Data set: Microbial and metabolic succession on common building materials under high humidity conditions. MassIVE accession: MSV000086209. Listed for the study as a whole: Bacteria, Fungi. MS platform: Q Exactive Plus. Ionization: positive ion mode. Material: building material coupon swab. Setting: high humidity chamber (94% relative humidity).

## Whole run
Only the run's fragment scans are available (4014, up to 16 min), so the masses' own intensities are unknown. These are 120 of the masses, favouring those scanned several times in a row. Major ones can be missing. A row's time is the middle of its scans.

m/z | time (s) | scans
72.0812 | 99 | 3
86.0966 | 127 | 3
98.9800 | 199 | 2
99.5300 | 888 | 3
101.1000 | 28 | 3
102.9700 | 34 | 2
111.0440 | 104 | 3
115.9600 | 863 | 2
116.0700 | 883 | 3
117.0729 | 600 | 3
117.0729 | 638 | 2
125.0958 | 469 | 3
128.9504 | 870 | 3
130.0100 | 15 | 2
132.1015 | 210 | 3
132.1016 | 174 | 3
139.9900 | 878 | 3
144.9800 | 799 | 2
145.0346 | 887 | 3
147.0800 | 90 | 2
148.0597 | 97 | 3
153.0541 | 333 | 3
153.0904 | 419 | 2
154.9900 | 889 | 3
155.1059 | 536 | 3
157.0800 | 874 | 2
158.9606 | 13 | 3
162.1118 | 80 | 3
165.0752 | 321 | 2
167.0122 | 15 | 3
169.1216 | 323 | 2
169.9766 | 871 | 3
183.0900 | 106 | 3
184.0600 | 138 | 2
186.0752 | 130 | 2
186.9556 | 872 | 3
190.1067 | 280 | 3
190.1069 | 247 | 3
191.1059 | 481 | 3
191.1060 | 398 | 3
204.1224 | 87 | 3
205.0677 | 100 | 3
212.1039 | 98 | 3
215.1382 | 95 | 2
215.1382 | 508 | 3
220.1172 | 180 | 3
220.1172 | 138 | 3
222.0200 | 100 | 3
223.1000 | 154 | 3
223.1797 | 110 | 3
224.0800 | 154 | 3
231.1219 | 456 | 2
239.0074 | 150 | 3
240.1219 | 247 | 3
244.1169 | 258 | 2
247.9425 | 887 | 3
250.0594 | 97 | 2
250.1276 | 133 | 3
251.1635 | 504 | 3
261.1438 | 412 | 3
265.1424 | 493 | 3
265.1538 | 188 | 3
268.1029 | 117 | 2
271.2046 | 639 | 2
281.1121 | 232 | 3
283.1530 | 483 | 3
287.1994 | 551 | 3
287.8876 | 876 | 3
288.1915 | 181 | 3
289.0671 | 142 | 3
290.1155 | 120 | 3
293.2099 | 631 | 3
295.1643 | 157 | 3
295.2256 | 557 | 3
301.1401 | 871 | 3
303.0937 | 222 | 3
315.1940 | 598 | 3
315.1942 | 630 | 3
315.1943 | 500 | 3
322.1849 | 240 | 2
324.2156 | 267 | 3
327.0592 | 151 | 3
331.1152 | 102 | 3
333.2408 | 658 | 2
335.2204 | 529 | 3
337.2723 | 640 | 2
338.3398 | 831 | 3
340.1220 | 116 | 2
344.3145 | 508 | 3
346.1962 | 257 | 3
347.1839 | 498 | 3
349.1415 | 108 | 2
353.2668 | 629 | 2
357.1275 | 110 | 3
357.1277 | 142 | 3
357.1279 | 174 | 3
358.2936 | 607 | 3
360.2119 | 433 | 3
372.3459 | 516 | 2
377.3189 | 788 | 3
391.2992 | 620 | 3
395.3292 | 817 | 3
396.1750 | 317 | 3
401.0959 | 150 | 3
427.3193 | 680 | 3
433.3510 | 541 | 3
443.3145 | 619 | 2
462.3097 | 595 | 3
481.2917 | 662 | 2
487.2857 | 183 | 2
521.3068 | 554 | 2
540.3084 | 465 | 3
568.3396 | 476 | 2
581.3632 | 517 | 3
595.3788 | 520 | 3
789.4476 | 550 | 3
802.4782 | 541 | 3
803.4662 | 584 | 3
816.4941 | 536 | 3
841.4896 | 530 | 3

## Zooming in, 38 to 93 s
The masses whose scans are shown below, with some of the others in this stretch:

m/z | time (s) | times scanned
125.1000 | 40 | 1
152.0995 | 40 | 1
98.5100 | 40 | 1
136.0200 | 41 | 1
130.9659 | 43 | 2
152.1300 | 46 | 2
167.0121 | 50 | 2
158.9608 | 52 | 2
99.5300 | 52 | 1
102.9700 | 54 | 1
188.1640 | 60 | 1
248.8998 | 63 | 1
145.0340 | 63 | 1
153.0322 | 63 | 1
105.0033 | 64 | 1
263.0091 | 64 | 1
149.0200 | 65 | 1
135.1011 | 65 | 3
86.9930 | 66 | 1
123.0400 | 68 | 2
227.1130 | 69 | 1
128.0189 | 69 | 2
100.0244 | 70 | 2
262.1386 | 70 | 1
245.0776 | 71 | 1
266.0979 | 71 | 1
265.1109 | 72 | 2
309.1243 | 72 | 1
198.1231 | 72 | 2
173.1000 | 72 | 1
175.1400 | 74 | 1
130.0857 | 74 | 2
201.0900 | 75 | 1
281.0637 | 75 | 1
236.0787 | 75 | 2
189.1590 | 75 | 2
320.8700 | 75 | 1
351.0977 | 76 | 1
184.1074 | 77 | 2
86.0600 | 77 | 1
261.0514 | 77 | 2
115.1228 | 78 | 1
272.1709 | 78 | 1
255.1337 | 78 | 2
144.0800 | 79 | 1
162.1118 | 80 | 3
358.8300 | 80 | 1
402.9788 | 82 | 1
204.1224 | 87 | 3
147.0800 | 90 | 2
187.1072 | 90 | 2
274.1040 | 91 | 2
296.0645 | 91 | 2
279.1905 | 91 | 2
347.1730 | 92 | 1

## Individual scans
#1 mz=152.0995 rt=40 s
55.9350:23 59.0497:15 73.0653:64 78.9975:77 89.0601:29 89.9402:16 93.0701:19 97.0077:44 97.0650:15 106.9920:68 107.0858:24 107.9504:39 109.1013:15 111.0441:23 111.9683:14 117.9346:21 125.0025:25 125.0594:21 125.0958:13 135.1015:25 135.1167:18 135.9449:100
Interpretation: No confident formula. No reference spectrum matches.

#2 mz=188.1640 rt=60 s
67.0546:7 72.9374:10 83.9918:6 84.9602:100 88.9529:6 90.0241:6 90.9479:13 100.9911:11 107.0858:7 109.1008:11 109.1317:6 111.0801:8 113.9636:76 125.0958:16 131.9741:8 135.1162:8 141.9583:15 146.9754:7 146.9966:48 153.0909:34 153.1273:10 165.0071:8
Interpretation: C10H22NO2+; most likely C10H18O2 as [M+NH4]+. No structure assigned. Some main peaks are unassigned, so the spectrum may be mixed.

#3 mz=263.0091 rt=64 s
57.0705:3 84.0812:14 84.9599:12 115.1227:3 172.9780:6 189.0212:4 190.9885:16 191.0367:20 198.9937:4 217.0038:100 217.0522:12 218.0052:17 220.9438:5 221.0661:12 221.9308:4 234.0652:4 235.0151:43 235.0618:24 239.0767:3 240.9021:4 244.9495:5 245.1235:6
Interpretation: Losses from the precursor: CO to 235.0151, CH2O2 to 217.0038. No confident formula. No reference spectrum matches.

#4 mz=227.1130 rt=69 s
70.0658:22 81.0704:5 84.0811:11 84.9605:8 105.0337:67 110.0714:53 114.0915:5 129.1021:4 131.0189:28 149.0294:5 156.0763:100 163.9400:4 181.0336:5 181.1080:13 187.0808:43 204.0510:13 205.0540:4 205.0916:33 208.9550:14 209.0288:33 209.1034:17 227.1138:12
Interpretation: C9H15N4O3+; most likely C9H14N4O3 as [M+H]+. No structure assigned. (p = 0.83).
Peak formulas, by exact mass: m/z 70.0658 C4H8N+ | m/z 81.0704 C6H9+ | m/z 84.0811 C5H10N+ | m/z 105.0337 C7H5O+ | m/z 110.0714 C5H8N3+ | m/z 114.0915 C6H12NO+ | m/z 156.0763 C6H10N3O2+ (loss of C3H5NO) | m/z 181.1080 C8H13N4O+ (loss of CH2O2) | m/z 209.1034 C9H13N4O2+ (loss of H2O) | m/z 227.1138 C9H15N4O3+ precursor
Ranked candidates for C9H14N4O3 [M+H]+: Alanylhistidine, CC(N)C(=O)NC(Cc1cnc[nH]1)C(=O)O: 14% | Carnosine, NCCC(=O)NC(Cc1cnc[nH]1)C(=O)O: 10% | something else: 76%

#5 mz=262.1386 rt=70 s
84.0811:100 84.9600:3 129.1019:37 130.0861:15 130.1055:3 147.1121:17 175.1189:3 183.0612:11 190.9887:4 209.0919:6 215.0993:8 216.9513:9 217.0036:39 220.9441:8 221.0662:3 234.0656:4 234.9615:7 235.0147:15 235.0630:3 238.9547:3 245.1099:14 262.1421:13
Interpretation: C10H20N3O5+; most likely C10H19N3O5 as [M+H]+. No structure assigned. (p = 0.98).
Peak formulas, by exact mass: m/z 84.0811 C5H10N+ | m/z 129.1019 C6H13N2O+ | m/z 130.0861 C6H12NO2+ | m/z 147.1121 C6H15N2O2+ | m/z 209.0919 C10H13N2O3+ (loss of 2 H2O + NH3) | m/z 262.1421 C10H20N3O5+ precursor
Ranked candidates for C10H19N3O5 [M+H]+: H-Lys-Asp-OH, NCCCCC(N)C(=O)NC(CC(=O)O)C(=O)O: 31% | Alpha-Aspartyl-lysine, NCCCCC(NC(=O)C(N)CC(=O)O)C(=O)O: 18% | Aspartylysine, NCCCCC(NC(=O)CC(N)C(=O)O)C(=O)O: 7% | something else: 44%

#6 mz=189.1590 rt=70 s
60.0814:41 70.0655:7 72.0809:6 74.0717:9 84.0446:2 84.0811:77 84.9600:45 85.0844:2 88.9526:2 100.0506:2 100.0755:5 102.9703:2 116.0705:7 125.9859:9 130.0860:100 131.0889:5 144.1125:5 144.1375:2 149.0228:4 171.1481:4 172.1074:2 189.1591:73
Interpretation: Composition C9H21N2O2+; not identified further. (p = 1.00).
Peak formulas, by exact mass: m/z 60.0814 C3H10N+ | m/z 70.0655 C4H8N+ | m/z 72.0809 C4H10N+ | m/z 84.0811 C5H10N+ | m/z 100.0755 C5H10NO+ (loss of C4H11NO) | m/z 116.0705 C5H10NO2+ (loss of C4H11N) | m/z 130.0860 C6H12NO2+ (loss of C3H9N) | m/z 171.1481 C9H19N2O+ (loss of H2O) | m/z 189.1591 C9H21N2O2+ precursor

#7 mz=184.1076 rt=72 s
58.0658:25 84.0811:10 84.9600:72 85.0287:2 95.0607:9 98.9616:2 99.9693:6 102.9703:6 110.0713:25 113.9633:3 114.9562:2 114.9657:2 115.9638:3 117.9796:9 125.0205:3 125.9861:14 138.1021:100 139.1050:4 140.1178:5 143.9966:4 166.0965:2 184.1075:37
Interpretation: C8H14N3O2+; most likely C8H13N3O2 as [M+H]+. No structure assigned. (p = 0.94).
Peak formulas, by exact mass: m/z 58.0658 C3H8N+ | m/z 84.0811 C5H10N+ | m/z 95.0607 C5H7N2+ (loss of C3H7NO2) | m/z 110.0713 C5H8N3+ (loss of C3H6O2) | m/z 138.1021 C7H12N3+ (loss of CH2O2) | m/z 140.1178 C7H14N3+ (loss of CO2) | m/z 184.1075 C8H14N3O2+ precursor
Ranked candidates for C8H13N3O2 [M+H]+: 2-[2-(1H-imidazol-5-yl)ethylamino]propanoic acid, CC(NCCc1cnc[nH]1)C(=O)O: 25% | 2-(dimethylamino)-3-(1H-imidazol-5-yl)propanoic acid, CN(C)C(Cc1cnc[nH]1)C(=O)O: 7% | something else: 68%

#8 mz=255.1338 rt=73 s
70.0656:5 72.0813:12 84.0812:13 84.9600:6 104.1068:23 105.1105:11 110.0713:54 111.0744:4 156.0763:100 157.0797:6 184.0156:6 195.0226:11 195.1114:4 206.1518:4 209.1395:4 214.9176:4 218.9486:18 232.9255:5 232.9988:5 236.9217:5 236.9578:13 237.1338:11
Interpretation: Low-mass fragments fit 110.0713 C5H8N3+, 104.1068 C5H14NO+, 84.0812 C5H10N+, 72.0813 C4H10N+, 70.0656 C4H8N+. No confident formula. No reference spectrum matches.

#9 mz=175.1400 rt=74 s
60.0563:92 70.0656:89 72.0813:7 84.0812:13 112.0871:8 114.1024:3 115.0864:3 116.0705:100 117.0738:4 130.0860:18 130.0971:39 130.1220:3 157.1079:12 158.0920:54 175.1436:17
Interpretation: No confident formula. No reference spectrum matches.

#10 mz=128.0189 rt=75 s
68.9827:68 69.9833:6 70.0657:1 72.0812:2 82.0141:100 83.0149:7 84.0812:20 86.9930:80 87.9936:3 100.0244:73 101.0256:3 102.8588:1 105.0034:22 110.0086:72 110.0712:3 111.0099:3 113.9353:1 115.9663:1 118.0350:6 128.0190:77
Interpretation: Probably not a sample metabolite as such: magnesium adduct ion, MgC3H6NO3+. (p = 0.56)

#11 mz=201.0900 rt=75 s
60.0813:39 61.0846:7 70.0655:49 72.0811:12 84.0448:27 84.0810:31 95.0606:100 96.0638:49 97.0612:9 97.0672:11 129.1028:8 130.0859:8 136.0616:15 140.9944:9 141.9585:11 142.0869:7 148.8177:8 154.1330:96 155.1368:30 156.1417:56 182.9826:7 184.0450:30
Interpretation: Low-mass fragments fit 95.0606 C5H7N2+, 84.0810 C5H10N+, 72.0811 C4H10N+, 70.0655 C4H8N+, 60.0813 C3H10N+. No confident formula. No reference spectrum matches.

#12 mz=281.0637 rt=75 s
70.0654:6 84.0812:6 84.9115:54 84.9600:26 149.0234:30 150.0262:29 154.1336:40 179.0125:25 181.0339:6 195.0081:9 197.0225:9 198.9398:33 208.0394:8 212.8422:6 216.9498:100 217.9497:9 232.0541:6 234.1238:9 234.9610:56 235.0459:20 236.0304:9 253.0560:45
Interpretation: Losses from the precursor: C5H8O4 to 149.0234. Low-mass fragments fit 70.0654 C4H8N+. No confident formula. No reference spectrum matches.

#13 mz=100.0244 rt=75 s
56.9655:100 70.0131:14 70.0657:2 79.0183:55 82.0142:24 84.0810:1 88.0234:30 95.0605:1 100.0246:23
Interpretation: Losses from the precursor: H2O to 82.0142, CH2O to 70.0131. No confident formula. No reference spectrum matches.

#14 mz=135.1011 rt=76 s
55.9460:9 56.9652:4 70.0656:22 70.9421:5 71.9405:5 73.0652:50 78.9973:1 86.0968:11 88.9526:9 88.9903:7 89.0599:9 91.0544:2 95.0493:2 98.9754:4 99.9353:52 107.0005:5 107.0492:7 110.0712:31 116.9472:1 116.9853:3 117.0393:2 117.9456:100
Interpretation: Low-mass fragments fit 89.0599 C4H9O2+, 86.0968 C5H12N+, 73.0652 C4H9O+, 70.0656 C4H8N+. No confident formula. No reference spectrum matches.

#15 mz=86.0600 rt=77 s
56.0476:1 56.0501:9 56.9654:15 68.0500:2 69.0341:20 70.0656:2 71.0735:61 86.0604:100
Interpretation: Best ion formula, uncertain: C4H8NO+.

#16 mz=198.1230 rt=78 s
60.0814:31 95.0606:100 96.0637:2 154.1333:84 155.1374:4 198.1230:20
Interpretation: Likely Hercynine, C[N+](C)(C)C(Cc1cnc[nH]1)C(=O)[O-] (C9H15N3O2, [M+H]+). (p = 0.70).
Peak formulas, by exact mass: m/z 60.0814 C3H10N+ protonated trimethylamine | m/z 95.0606 C5H7N2+ | m/z 154.1333 C8H16N3+ (loss of CO2) | m/z 198.1230 C9H16N3O2+ precursor
Ranked candidates for C9H15N3O2 [M+H]+: Hercynine, C[N+](C)(C)C(Cc1cnc[nH]1)C(=O)[O-]: 70% | something else: 30%

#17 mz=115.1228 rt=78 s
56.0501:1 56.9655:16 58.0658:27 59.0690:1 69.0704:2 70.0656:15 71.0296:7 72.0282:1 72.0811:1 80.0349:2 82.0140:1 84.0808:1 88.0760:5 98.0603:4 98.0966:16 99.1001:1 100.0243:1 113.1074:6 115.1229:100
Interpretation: Composition C6H15N2+; not identified further. (p = 1.00).
Peak formulas, by exact mass: m/z 58.0658 C3H8N+ (loss of C3H7N) | m/z 69.0704 C5H9+ (loss of CH6N2) | m/z 70.0656 C4H8N+ (loss of C2H7N) | m/z 98.0966 C6H12N+ (loss of NH3) | m/z 115.1229 C6H15N2+ precursor

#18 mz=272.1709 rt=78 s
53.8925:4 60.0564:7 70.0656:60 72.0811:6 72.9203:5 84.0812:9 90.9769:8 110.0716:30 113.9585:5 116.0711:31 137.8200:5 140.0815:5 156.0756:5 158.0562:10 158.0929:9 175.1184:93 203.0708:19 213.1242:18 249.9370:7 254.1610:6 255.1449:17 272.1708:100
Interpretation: [M+H]+ of C11H21N5O3. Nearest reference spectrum Prolylarginine, N=C(N)NCCCC(NC(=O)C1CCCN1)C(=O)O; the fit is partial, so an isomer is as likely.
Peak formulas, by exact mass: m/z 70.0656 C4H8N+ | m/z 72.0811 C4H10N+ | m/z 84.0812 C5H10N+ | m/z 110.0716 C5H8N3+ | m/z 116.0711 C5H10NO2+ | m/z 140.0815 C6H10N3O+ | m/z 156.0756 C6H10N3O2+ | m/z 158.0929 C6H12N3O2+ | m/z 175.1184 C6H15N4O2+ (loss of C5H7NO) | m/z 254.1610 C11H20N5O2+ (loss of H2O) | m/z 255.1449 C11H19N4O3+ (loss of NH3) | m/z 272.1708 C11H22N5O3+ precursor

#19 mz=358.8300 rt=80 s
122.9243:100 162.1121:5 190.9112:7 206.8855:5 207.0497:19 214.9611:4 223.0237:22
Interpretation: Reads as inorganic or metal-containing ion. (p = 0.80)

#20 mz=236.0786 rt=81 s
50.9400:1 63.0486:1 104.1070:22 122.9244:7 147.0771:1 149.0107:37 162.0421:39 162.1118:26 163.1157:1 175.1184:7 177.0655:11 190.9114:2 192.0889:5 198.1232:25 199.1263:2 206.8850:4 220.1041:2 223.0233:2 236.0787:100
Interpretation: Comes out with scan 16, and together they fit one molecule, C9H15N3O2, as [M+H]+ there and [M+K]+ here. [M+K]+ of C9H15N3O2; best candidate, uncertain: Hercynine, C[N+](C)(C)C(Cc1cnc[nH]1)C(=O)[O-]. This ion alone may not settle the call. (p = 0.63).
Peak formulas, by exact mass: m/z 104.1070 C5H14NO+ | m/z 149.0107 C5H6KN2O+ (loss of C4H9NO) | m/z 162.0421 C6H9KN3+ (loss of C3H6O2) | m/z 192.0889 C8H15KN3+ (loss of CO2) | m/z 236.0787 C9H15KN3O2+ precursor

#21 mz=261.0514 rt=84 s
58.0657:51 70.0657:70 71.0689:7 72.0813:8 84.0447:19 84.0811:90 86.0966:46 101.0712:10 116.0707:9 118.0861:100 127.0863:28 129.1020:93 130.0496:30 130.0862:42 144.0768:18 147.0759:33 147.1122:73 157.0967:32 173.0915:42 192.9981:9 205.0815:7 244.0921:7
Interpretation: Low-mass fragments fit 144.0768 C5H10N3O2+, 58.0657 C3H8N+. No confident formula. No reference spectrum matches.

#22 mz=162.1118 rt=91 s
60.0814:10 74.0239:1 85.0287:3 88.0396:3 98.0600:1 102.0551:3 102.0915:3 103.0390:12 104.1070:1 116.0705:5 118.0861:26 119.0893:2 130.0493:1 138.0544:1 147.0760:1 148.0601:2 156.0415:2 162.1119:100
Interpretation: Composition C7H16NO3+; not identified further. (p = 1.00).
Peak formulas, by exact mass: m/z 60.0814 C3H10N+ | m/z 74.0239 C2H4NO2+ (loss of C5H12O) | m/z 85.0287 C4H5O2+ | m/z 88.0396 C3H6NO2+ (loss of C4H10O) | m/z 102.0551 C4H8NO2+ (loss of C3H8O) | m/z 102.0915 C5H12NO+ (loss of C2H4O2) | m/z 103.0390 C4H7O3+ (loss of C3H9N) | m/z 116.0705 C5H10NO2+ (loss of C2H6O) | m/z 118.0861 C5H12NO2+ (loss of C2H4O) | m/z 162.1119 C7H16NO3+ precursor

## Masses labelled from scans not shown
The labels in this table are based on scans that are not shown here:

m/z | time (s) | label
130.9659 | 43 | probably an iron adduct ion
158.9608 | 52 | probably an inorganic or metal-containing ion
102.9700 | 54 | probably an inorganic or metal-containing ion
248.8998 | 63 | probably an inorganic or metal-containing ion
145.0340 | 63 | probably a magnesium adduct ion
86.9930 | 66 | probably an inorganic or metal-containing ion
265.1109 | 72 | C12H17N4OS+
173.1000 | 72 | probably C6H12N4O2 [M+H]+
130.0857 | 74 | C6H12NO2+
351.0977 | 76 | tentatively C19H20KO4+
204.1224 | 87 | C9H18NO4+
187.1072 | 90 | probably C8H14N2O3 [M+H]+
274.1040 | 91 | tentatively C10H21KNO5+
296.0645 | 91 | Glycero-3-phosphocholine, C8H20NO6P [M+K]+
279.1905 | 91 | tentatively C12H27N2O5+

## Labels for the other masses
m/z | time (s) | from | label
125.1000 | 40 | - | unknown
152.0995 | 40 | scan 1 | unknown
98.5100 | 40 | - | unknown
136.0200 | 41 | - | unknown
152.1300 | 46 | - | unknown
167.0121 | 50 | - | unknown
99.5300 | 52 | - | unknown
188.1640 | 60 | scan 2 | probably C10H18O2 [M+NH4]+ (the spectrum may be mixed)
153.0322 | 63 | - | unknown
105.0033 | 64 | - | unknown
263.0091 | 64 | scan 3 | unknown
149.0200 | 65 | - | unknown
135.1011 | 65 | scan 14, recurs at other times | unknown (perhaps background, or a peak's tail)
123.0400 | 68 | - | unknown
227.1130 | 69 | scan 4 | probably C9H14N4O3 [M+H]+
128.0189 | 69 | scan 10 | probably a magnesium adduct ion
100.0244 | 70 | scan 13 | unknown
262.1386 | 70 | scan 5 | probably C10H19N3O5 [M+H]+
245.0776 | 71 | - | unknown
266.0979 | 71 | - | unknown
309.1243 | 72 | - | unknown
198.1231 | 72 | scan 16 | likely Hercynine, C9H15N3O2 [M+H]+
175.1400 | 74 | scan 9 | unknown
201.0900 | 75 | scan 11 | unknown
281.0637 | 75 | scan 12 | unknown
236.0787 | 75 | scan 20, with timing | probably [M+K]+ of the molecule that gives 198.1231 (likely Hercynine)
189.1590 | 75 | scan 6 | C9H21N2O2+
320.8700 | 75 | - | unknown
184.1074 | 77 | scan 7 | probably C8H13N3O2 [M+H]+
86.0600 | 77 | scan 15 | tentatively C4H8NO+
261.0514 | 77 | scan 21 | unknown
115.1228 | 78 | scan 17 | C6H15N2+
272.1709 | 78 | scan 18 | tentatively Prolylarginine or an isomer, C11H21N5O3 [M+H]+
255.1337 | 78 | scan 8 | unknown
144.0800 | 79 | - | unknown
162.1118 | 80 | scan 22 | C7H16NO3+
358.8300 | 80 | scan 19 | probably an inorganic or metal-containing ion
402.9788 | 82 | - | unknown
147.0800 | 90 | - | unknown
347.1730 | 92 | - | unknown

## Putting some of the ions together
- At 72 s, 2 masses probably come from one molecule, likely Hercynine (C9H15N3O2): 198.1231 [M+H]+ and 236.0787 [M+K]+.